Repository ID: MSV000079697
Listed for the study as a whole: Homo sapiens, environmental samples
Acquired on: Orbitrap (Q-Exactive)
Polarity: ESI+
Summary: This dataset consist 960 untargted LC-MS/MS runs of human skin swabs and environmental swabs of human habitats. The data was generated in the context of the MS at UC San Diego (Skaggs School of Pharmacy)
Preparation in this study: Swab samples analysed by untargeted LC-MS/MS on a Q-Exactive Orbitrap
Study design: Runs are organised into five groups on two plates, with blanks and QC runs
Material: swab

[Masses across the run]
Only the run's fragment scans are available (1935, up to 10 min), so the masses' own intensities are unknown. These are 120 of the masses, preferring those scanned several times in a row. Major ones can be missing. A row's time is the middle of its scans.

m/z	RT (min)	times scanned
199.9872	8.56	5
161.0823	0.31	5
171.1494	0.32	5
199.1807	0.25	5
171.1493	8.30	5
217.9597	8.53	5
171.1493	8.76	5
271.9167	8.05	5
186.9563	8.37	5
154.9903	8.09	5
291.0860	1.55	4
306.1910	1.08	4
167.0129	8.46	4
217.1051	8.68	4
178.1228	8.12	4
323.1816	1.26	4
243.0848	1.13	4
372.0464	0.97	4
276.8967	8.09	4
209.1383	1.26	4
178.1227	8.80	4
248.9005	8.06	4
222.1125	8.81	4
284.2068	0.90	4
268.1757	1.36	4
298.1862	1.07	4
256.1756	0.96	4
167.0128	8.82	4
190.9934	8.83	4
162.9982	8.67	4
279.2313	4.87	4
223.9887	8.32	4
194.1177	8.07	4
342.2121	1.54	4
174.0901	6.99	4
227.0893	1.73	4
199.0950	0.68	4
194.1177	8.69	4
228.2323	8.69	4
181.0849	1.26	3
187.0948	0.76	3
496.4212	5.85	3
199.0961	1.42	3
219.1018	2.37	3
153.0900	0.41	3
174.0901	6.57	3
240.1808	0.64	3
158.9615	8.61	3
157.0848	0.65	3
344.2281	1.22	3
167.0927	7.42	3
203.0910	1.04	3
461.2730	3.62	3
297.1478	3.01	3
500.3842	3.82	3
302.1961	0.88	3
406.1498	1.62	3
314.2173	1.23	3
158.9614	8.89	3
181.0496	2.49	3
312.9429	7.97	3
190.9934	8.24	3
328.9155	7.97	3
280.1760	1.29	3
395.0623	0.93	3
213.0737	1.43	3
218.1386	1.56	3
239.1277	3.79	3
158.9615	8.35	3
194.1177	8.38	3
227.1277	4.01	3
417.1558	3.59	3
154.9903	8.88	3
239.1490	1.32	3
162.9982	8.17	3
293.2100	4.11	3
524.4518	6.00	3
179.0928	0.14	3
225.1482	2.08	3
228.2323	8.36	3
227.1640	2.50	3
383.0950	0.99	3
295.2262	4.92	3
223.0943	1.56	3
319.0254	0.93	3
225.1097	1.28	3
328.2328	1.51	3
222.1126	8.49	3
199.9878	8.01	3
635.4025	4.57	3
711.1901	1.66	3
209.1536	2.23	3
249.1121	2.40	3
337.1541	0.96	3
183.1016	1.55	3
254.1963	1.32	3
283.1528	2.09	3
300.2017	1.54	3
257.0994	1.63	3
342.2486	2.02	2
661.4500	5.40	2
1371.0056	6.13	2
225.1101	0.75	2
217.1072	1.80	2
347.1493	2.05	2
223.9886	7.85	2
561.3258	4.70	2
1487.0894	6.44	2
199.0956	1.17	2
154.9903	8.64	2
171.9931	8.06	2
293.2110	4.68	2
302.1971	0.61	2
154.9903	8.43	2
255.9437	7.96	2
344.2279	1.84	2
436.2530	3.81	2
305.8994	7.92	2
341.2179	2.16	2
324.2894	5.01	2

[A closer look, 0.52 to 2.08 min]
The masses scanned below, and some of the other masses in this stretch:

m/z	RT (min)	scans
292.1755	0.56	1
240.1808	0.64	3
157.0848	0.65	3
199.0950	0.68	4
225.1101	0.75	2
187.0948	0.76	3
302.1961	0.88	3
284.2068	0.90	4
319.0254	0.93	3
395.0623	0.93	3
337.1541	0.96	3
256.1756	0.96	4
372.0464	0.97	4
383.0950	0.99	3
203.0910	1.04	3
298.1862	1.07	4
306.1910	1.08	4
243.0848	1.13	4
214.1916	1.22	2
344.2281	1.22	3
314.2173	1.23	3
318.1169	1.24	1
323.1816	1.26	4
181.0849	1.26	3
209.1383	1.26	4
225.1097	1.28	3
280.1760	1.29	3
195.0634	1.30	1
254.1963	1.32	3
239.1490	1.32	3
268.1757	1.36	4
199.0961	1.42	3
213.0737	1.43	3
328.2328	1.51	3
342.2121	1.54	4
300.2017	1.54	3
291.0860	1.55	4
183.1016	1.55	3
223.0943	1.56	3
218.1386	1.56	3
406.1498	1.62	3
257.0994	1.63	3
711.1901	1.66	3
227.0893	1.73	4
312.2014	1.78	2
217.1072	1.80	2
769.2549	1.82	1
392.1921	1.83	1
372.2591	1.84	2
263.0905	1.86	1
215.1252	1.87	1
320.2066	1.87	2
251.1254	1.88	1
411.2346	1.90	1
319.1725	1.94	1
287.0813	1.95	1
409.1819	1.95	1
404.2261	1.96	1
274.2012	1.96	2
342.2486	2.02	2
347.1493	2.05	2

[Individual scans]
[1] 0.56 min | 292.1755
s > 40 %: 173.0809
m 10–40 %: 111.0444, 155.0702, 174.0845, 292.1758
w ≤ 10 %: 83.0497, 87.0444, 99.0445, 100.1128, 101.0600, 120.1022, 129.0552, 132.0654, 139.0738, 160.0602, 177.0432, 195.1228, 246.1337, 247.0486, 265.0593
The ion is C13H26NO6+.
Peak formulas, by exact mass:
- 101.0600 C5H9O2+
- 111.0444 C6H7O2+
- 155.0702 C8H11O3+
- 160.0602 C6H10NO4+
- 173.0809 C8H13O4+
- 292.1758 C13H26NO6+ (precursor)

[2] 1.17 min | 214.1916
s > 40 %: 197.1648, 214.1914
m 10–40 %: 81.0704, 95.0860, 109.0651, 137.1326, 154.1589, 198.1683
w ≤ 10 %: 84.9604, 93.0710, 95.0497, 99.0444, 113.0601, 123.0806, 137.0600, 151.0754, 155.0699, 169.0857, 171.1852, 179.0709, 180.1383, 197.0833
Ion C11H24N3O+, likely [M+H]+ of C11H23N3O; structure open.
Peak formulas, by exact mass:
- 81.0704 C6H9+
- 93.0710 C7H9+
- 95.0497 C6H7O+
- 95.0860 C7H11+
- 109.0651 C7H9O+
- 137.1326 C10H17+ (CH7N3O lost)
- 154.1589 C10H20N+ (CH4N2O lost)
- 171.1852 C10H23N2+ (HNCO lost)
- 197.1648 C11H21N2O+ (NH3 lost)
- 214.1914 C11H24N3O+ (precursor)
Possible structures for C11H23N3O [M+H]+ (probability):
- (5-amino-1,3,3-trimethylcyclohexyl)methylurea, CC1(C)CC(N)CC(C)(CNC(N)=O)C1 (0.23)
- [3-(aminomethyl)-3,5,5-trimethylcyclohexyl]urea, CC1(C)CC(NC(N)=O)CC(C)(CN)C1 (0.04)
- not listed (0.73)

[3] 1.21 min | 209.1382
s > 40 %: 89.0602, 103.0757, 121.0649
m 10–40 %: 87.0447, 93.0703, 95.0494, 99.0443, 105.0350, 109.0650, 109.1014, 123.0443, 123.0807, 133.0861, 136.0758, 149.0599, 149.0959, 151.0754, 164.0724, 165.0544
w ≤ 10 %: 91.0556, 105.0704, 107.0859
Ion C9H21O5+, likely [M+H]+ of C9H20O5; structure open.
Peak formulas, by exact mass:
- 87.0447 C4H7O2+
- 89.0602 C4H9O2+
- 93.0703 C7H9+
- 95.0494 C6H7O+
- 99.0443 C5H7O2+
- 103.0757 C5H11O2+
- 105.0704 C8H9+
- 107.0859 C8H11+
- 109.0650 C7H9O+
- 109.1014 C8H13+
- 121.0649 C8H9O+
- 123.0807 C8H11O+
Possible structures for C9H20O5 [M+H]+ (probability):
- COCCOCCOCCOCCO (0.42)
- not listed (0.58)

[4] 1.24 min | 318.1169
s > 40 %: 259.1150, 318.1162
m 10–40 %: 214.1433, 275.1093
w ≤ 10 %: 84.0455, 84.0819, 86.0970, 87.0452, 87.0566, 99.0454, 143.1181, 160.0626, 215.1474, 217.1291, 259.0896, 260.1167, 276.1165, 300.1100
Low-mass fragments fit 86.0970 C5H12N+. Ranked ion formulas (unconfirmed): C17H20NO3S+, score 0.12.

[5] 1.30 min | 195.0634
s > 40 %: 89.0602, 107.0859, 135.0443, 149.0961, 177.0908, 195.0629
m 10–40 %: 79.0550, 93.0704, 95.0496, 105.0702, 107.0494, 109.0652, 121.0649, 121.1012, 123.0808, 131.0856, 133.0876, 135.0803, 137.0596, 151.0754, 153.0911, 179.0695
The ion is C8H12NaO4+. This ion alone may not settle the call.
Peak formulas, by exact mass:
- 79.0550 C6H7+
- 89.0602 C4H9O2+
- 93.0704 C7H9+
- 95.0496 C6H7O+
- 107.0494 C7H7O+
- 109.0652 C7H9O+ (CH3NaO3 lost)
- 121.0649 C8H9O+
- 135.0443 C8H7O2+
- 137.0596 C8H9O2+
- 195.0629 C8H12NaO4+ (precursor)

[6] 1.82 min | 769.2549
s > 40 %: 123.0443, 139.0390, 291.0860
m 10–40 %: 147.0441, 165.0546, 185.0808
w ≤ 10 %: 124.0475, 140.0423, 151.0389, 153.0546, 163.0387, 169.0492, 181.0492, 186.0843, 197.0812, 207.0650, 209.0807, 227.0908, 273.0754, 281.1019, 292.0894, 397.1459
Tentative composition C35H45O19+.
Peak formulas, by exact mass:
- 123.0443 C7H7O2+
- 139.0390 C7H7O3+
- 147.0441 C9H7O2+
- 153.0546 C8H9O3+
- 165.0546 C9H9O3+
- 185.0808 C9H13O4+
- 207.0650 C11H11O4+
- 291.0860 C15H15O6+

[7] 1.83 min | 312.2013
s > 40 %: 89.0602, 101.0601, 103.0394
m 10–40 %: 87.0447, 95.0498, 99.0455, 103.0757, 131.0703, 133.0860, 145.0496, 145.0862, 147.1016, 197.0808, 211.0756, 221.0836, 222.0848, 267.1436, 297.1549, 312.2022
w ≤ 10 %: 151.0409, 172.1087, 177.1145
Ion C13H30NO7+, likely [M+NH4]+ of C13H26O7; structure open. A better scan would help confirm this.
Peak formulas, by exact mass:
- 87.0447 C4H7O2+
- 89.0602 C4H9O2+
- 95.0498 C6H7O+
- 101.0601 C5H9O2+
- 103.0394 C4H7O3+
- 103.0757 C5H11O2+
- 131.0703 C6H11O3+
- 145.0496 C6H9O4+
- 145.0862 C7H13O3+
- 147.1016 C7H15O3+
- 267.1436 C11H23O7+ (C2H7N lost)
- 312.2022 C13H30NO7+ (precursor)

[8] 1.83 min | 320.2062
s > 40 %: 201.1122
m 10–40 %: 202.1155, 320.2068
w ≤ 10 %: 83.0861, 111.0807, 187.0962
Tentative composition C15H30NO6+. This ion alone may not settle the call.
Peak formulas, by exact mass:
- 83.0861 C6H11+
- 201.1122 C10H17O4+
- 320.2068 C15H30NO6+ (precursor)

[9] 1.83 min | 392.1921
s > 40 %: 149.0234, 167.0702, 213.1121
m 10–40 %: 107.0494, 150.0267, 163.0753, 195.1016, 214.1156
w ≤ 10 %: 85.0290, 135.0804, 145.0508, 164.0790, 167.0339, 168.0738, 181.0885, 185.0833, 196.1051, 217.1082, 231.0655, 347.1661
[M+NH4]+ of C17H26O9; a weak lead is Dihydrosyringin, COc1cc(CCCO)cc(OC)c1OC1OC(CO)C(O)C(O)C1O or something close to it.
Peak formulas, by exact mass:
- 85.0290 C4H5O2+
- 107.0494 C7H7O+
- 135.0804 C9H11O+
- 149.0234 C8H5O3+
- 163.0753 C10H11O2+
- 167.0339 C8H7O4+
- 167.0702 C9H11O3+
- 195.1016 C11H15O3+
- 213.1121 C11H17O4+

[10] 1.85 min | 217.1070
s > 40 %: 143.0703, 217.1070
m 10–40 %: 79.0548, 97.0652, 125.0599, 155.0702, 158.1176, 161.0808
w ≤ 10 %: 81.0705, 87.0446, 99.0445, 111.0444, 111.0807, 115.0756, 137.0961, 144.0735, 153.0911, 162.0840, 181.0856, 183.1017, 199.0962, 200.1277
Ion C10H17O5+, likely [M+H]+ of C10H16O5; structure open.
Peak formulas, by exact mass:
- 79.0548 C6H7+
- 97.0652 C6H9O+
- 115.0756 C6H11O2+
- 125.0599 C7H9O2+ (C3H8O3 lost)
- 143.0703 C7H11O3+ (C3H6O2 lost)
- 153.0911 C9H13O2+ (CH2O2 + H2O lost)
- 155.0702 C8H11O3+ (C2H6O2 lost)
- 161.0808 C7H13O4+ (C3H4O lost)
- 181.0856 C10H13O3+ (2 H2O lost)
- 199.0962 C10H15O4+ (H2O lost)
- 217.1070 C10H17O5+ (precursor)

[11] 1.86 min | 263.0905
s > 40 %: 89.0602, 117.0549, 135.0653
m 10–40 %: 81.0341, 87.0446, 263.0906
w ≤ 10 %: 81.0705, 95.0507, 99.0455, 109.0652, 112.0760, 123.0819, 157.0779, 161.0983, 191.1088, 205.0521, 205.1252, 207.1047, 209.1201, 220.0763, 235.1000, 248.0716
Tentative composition C14H15O5+. A better scan would help confirm this.
Peak formulas, by exact mass:
- 81.0341 C5H5O+
- 81.0705 C6H9+
- 87.0446 C4H7O2+
- 89.0602 C4H9O2+
- 109.0652 C7H9O+
- 117.0549 C5H9O3+
- 263.0906 C14H15O5+ (precursor)

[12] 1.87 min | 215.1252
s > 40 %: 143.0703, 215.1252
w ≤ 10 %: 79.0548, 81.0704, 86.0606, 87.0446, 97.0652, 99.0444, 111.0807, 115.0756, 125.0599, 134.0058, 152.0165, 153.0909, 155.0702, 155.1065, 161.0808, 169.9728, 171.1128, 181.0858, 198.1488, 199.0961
Tentative composition C7H15N6O2+. May be an in-source fragment.
Peak formulas, by exact mass:
- 86.0606 C4H8NO+
- 155.0702 C6H9N3O2+•
- 215.1252 C7H15N6O2+ (precursor)

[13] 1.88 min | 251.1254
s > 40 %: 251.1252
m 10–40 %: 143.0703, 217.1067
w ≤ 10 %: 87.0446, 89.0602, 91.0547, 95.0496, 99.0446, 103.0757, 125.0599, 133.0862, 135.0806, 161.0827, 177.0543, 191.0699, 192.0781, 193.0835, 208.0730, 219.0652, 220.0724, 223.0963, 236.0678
Tentative composition C12H20NaO4+.

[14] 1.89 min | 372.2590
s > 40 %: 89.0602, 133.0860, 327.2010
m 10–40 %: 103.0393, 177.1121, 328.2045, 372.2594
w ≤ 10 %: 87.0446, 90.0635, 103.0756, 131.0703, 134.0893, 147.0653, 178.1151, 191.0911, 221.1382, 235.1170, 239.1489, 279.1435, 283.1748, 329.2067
Ion C16H38NO8+, likely [M+NH4]+ of C16H34O8; structure open.
Peak formulas, by exact mass:
- 87.0446 C4H7O2+
- 89.0602 C4H9O2+
- 103.0393 C4H7O3+
- 147.0653 C6H11O4+
- 239.1489 C10H23O6+
- 283.1748 C12H27O7+ (C4H11NO lost)
- 327.2010 C14H31O8+ (C2H7N lost)
- 372.2594 C16H38NO8+ (precursor)
Possible structures for C16H34O8 [M+NH4]+ (probability):
- CCOCCOCCOCCOCCOCCOCCOCCO (0.13)
- not listed (0.87)

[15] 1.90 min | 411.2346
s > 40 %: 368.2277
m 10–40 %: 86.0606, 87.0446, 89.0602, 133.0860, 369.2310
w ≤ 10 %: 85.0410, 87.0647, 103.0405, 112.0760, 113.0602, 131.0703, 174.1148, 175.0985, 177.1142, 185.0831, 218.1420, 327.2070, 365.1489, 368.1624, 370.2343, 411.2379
Low-mass fragments fit 112.0760 C6H10NO+, 89.0602 C4H9O2+, 87.0446 C4H7O2+, 86.0606 C4H8NO+. Often a marker: 89.0602 (polyethylene glycol unit); isomers are possible.

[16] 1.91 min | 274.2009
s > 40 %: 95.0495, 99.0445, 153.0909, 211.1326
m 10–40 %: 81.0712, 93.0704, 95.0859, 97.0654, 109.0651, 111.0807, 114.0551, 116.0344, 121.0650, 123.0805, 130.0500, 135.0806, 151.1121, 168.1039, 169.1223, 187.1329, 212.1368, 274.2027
Tentative composition C14H28NO4+. A better scan would help confirm this.
Peak formulas, by exact mass:
- 93.0704 C7H9+
- 95.0495 C6H7O+
- 95.0859 C7H11+
- 97.0654 C6H9O+
- 99.0445 C5H7O2+
- 109.0651 C7H9O+
- 111.0807 C7H11O+
- 114.0551 C5H8NO2+
- 116.0344 C4H6NO3+
- 121.0650 C8H9O+
- 123.0805 C8H11O+
- 130.0500 C5H8NO3+
- 135.0806 C9H11O+
- 169.1223 C10H17O2+
- 187.1329 C10H19O3+ (C4H9NO lost)
- 211.1326 C12H19O3+
- 274.2027 C14H28NO4+ (precursor)

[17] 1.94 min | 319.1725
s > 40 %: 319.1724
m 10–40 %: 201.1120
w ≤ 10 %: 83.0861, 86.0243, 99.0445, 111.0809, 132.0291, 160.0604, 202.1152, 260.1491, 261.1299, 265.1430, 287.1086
Ion C13H28NaO7+, likely [M+Na]+ of C13H28O7; structure open. This ion alone may not settle the call.
Peak formulas, by exact mass:
- 83.0861 C6H11+
- 99.0445 C5H7O2+
- 111.0809 C7H11O+
- 201.1120 C10H17O4+
- 319.1724 C13H28NaO7+ (precursor)

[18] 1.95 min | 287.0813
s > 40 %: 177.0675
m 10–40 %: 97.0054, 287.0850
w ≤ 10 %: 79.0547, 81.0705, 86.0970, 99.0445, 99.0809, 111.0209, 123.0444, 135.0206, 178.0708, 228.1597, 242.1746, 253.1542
[M+H]+ of C9H20O6P2; a weak lead is CCC1(COP(C)(=O)OC)COP(C)(=O)OC1 or something close to it.
Peak formulas, by exact mass:
- 81.0705 C6H9+
- 97.0054 CH6O3P+
- 99.0809 C6H11O+
- 111.0209 C2H8O3P+
- 135.0206 C4H8O3P+
- 177.0675 C7H14O3P+
Possible structures for C9H20O6P2 [M+H]+ (probability):
- CCC1(COP(C)(=O)OC)COP(C)(=O)OC1 (0.38)
- COP1(=O)OC(C)(P(=O)(OC)OC)CC1(C)C (0.06)
- not listed (0.56)

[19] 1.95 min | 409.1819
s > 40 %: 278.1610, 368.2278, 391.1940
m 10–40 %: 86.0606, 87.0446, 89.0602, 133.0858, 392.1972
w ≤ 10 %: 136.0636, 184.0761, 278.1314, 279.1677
Low-mass fragments fit 89.0602 C4H9O2+, 87.0446 C4H7O2+, 86.0606 C4H8NO+. Often a marker: 89.0602 (polyethylene glycol unit); isomers are possible.

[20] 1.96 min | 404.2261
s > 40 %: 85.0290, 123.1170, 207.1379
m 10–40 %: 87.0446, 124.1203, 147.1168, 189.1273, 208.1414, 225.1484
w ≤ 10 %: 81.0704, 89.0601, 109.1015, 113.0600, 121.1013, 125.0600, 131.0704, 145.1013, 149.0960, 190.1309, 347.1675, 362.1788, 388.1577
[M+NH4]+ of C19H30O8; a weak lead is CC(=O)C=C(O)C1=C(C)CC(OC2OC(CO)C(O)C(O)C2O)CC1(C)C or something close to it.
Peak formulas, by exact mass:
- 81.0704 C6H9+
- 85.0290 C4H5O2+
- 87.0446 C4H7O2+
- 89.0601 C4H9O2+
- 109.1015 C8H13+
- 121.1013 C9H13+
- 123.1170 C9H15+
- 125.0600 C7H9O2+
- 131.0704 C6H11O3+
- 145.1013 C11H13+
- 147.1168 C11H15+
- 149.0960 C10H13O+
- 189.1273 C13H17O+
- 207.1379 C13H19O2+
- 225.1484 C13H21O3+
Possible structures for C19H30O8 [M+NH4]+ (probability):
- CC(=O)C=C(O)C1=C(C)CC(OC2OC(CO)C(O)C(O)C2O)CC1(C)C (0.30)
- CC(=O)C=CC12OC1(C)CC(OC1OC(CO)C(O)C(O)C1O)CC2(C)C (0.05)
- Citroside A, CC(=O)C=C=C1C(C)(C)CC(O)CC1(C)OC1OC(CO)C(O)C(O)C1O (0.04)
- not listed (0.61)

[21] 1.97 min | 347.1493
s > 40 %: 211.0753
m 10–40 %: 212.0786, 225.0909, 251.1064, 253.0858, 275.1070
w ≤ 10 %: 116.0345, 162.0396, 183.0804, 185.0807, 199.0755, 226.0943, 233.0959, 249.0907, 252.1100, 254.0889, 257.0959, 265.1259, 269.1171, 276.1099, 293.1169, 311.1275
[M+H]+ of C19H22O6; a weak lead is Oc1ccc2cc1-c1cc(ccc1O)CC(O)C(O)CC(O)C(O)C2 or something close to it.
Peak formulas, by exact mass:
- 185.0807 C9H13O4+
- 211.0753 C14H11O2+
- 225.0909 C15H13O2+
- 251.1064 C17H15O2+
- 253.0858 C16H13O3+
- 257.0959 C19H13O+
- 269.1171 C17H17O3+ (C2H6O3 lost)
- 275.1070 C19H15O2+
- 293.1169 C19H17O3+ (3 H2O lost)
- 311.1275 C19H19O4+ (2 H2O lost)
Possible structures for C19H22O6 [M+H]+ (probability):
- Oc1ccc2cc1-c1cc(ccc1O)CC(O)C(O)CC(O)C(O)C2 (0.35)
- Oc1ccc2cc1-c1cc(ccc1O)CC(O)C(O)C(O)CC(O)C2 (0.11)
- not listed (0.54)

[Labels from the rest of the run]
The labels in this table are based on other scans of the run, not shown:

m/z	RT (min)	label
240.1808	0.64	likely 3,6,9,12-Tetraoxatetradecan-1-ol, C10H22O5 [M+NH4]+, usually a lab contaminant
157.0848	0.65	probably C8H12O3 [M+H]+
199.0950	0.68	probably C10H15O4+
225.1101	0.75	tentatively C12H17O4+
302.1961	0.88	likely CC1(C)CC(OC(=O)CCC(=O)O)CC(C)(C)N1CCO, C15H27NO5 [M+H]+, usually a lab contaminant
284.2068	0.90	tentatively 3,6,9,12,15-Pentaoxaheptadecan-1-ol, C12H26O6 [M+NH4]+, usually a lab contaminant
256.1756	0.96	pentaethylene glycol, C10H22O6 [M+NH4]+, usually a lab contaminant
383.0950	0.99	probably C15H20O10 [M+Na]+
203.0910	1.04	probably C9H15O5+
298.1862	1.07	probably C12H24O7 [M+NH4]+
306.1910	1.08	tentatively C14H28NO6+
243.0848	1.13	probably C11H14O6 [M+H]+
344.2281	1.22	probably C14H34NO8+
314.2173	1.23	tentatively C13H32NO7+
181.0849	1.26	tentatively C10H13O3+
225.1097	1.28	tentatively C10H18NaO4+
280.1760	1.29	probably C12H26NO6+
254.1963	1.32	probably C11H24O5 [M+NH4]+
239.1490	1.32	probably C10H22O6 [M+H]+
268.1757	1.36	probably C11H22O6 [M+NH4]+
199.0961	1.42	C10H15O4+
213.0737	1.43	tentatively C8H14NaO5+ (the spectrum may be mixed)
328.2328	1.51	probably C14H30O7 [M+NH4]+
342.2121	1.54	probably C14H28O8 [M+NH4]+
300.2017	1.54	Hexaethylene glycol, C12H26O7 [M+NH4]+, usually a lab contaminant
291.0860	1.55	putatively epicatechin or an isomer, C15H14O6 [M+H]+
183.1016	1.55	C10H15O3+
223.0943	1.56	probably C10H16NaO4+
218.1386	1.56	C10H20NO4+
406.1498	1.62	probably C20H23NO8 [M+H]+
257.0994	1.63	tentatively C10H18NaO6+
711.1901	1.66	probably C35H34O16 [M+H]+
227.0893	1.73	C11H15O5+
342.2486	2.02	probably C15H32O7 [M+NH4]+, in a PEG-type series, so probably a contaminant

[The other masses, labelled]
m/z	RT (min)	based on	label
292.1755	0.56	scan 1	C13H26NO6+
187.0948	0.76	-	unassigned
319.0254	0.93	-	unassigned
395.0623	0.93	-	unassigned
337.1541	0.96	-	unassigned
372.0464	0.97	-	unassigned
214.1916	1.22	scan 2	probably C11H23N3O [M+H]+
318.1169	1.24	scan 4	unassigned
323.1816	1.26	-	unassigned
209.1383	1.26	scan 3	probably C9H20O5 [M+H]+
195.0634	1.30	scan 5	probably C8H12NaO4+
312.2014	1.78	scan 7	probably C13H26O7 [M+NH4]+
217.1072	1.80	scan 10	probably C10H16O5 [M+H]+
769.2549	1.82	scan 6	tentatively C35H45O19+
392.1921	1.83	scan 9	tentatively Dihydrosyringin or an isomer, C17H26O9 [M+NH4]+
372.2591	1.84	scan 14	probably C16H34O8 [M+NH4]+, in a PEG-type series, so probably a contaminant
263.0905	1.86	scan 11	tentatively C14H15O5+
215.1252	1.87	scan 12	tentatively C7H15N6O2+
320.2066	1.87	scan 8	tentatively C15H30NO6+
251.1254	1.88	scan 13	tentatively C12H20NaO4+
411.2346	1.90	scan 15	unassigned
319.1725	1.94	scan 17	probably C13H28O7 [M+Na]+
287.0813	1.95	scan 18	tentatively CCC1(COP(C)(=O)OC)COP(C)(=O)OC1 or an isomer, C9H20O6P2 [M+H]+, usually a lab contaminant
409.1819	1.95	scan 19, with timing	probably [M+Na]+ of the molecule that gives 404.2261 (C19H30O8)
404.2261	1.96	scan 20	tentatively CC(=O)C=C(O)C1=C(C)CC(OC2OC(CO)C(O)C(O)C2O)CC1(C)C or an isomer, C19H30O8 [M+NH4]+
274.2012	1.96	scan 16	tentatively C14H28NO4+
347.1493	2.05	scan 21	tentatively Oc1ccc2cc1-c1cc(ccc1O)CC(O)C(O)CC(O)C(O)C2 or an isomer, C19H22O6 [M+H]+

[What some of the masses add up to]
- At 1.96 min, 2 masses probably come from one molecule, tentatively CC(=O)C=C(O)C1=C(C)CC(OC2OC(CO)C(O)C(O)C2O)CC1(C)C or an isomer (C19H30O8): 404.2261 [M+NH4]+ and 409.1819 [M+Na]+.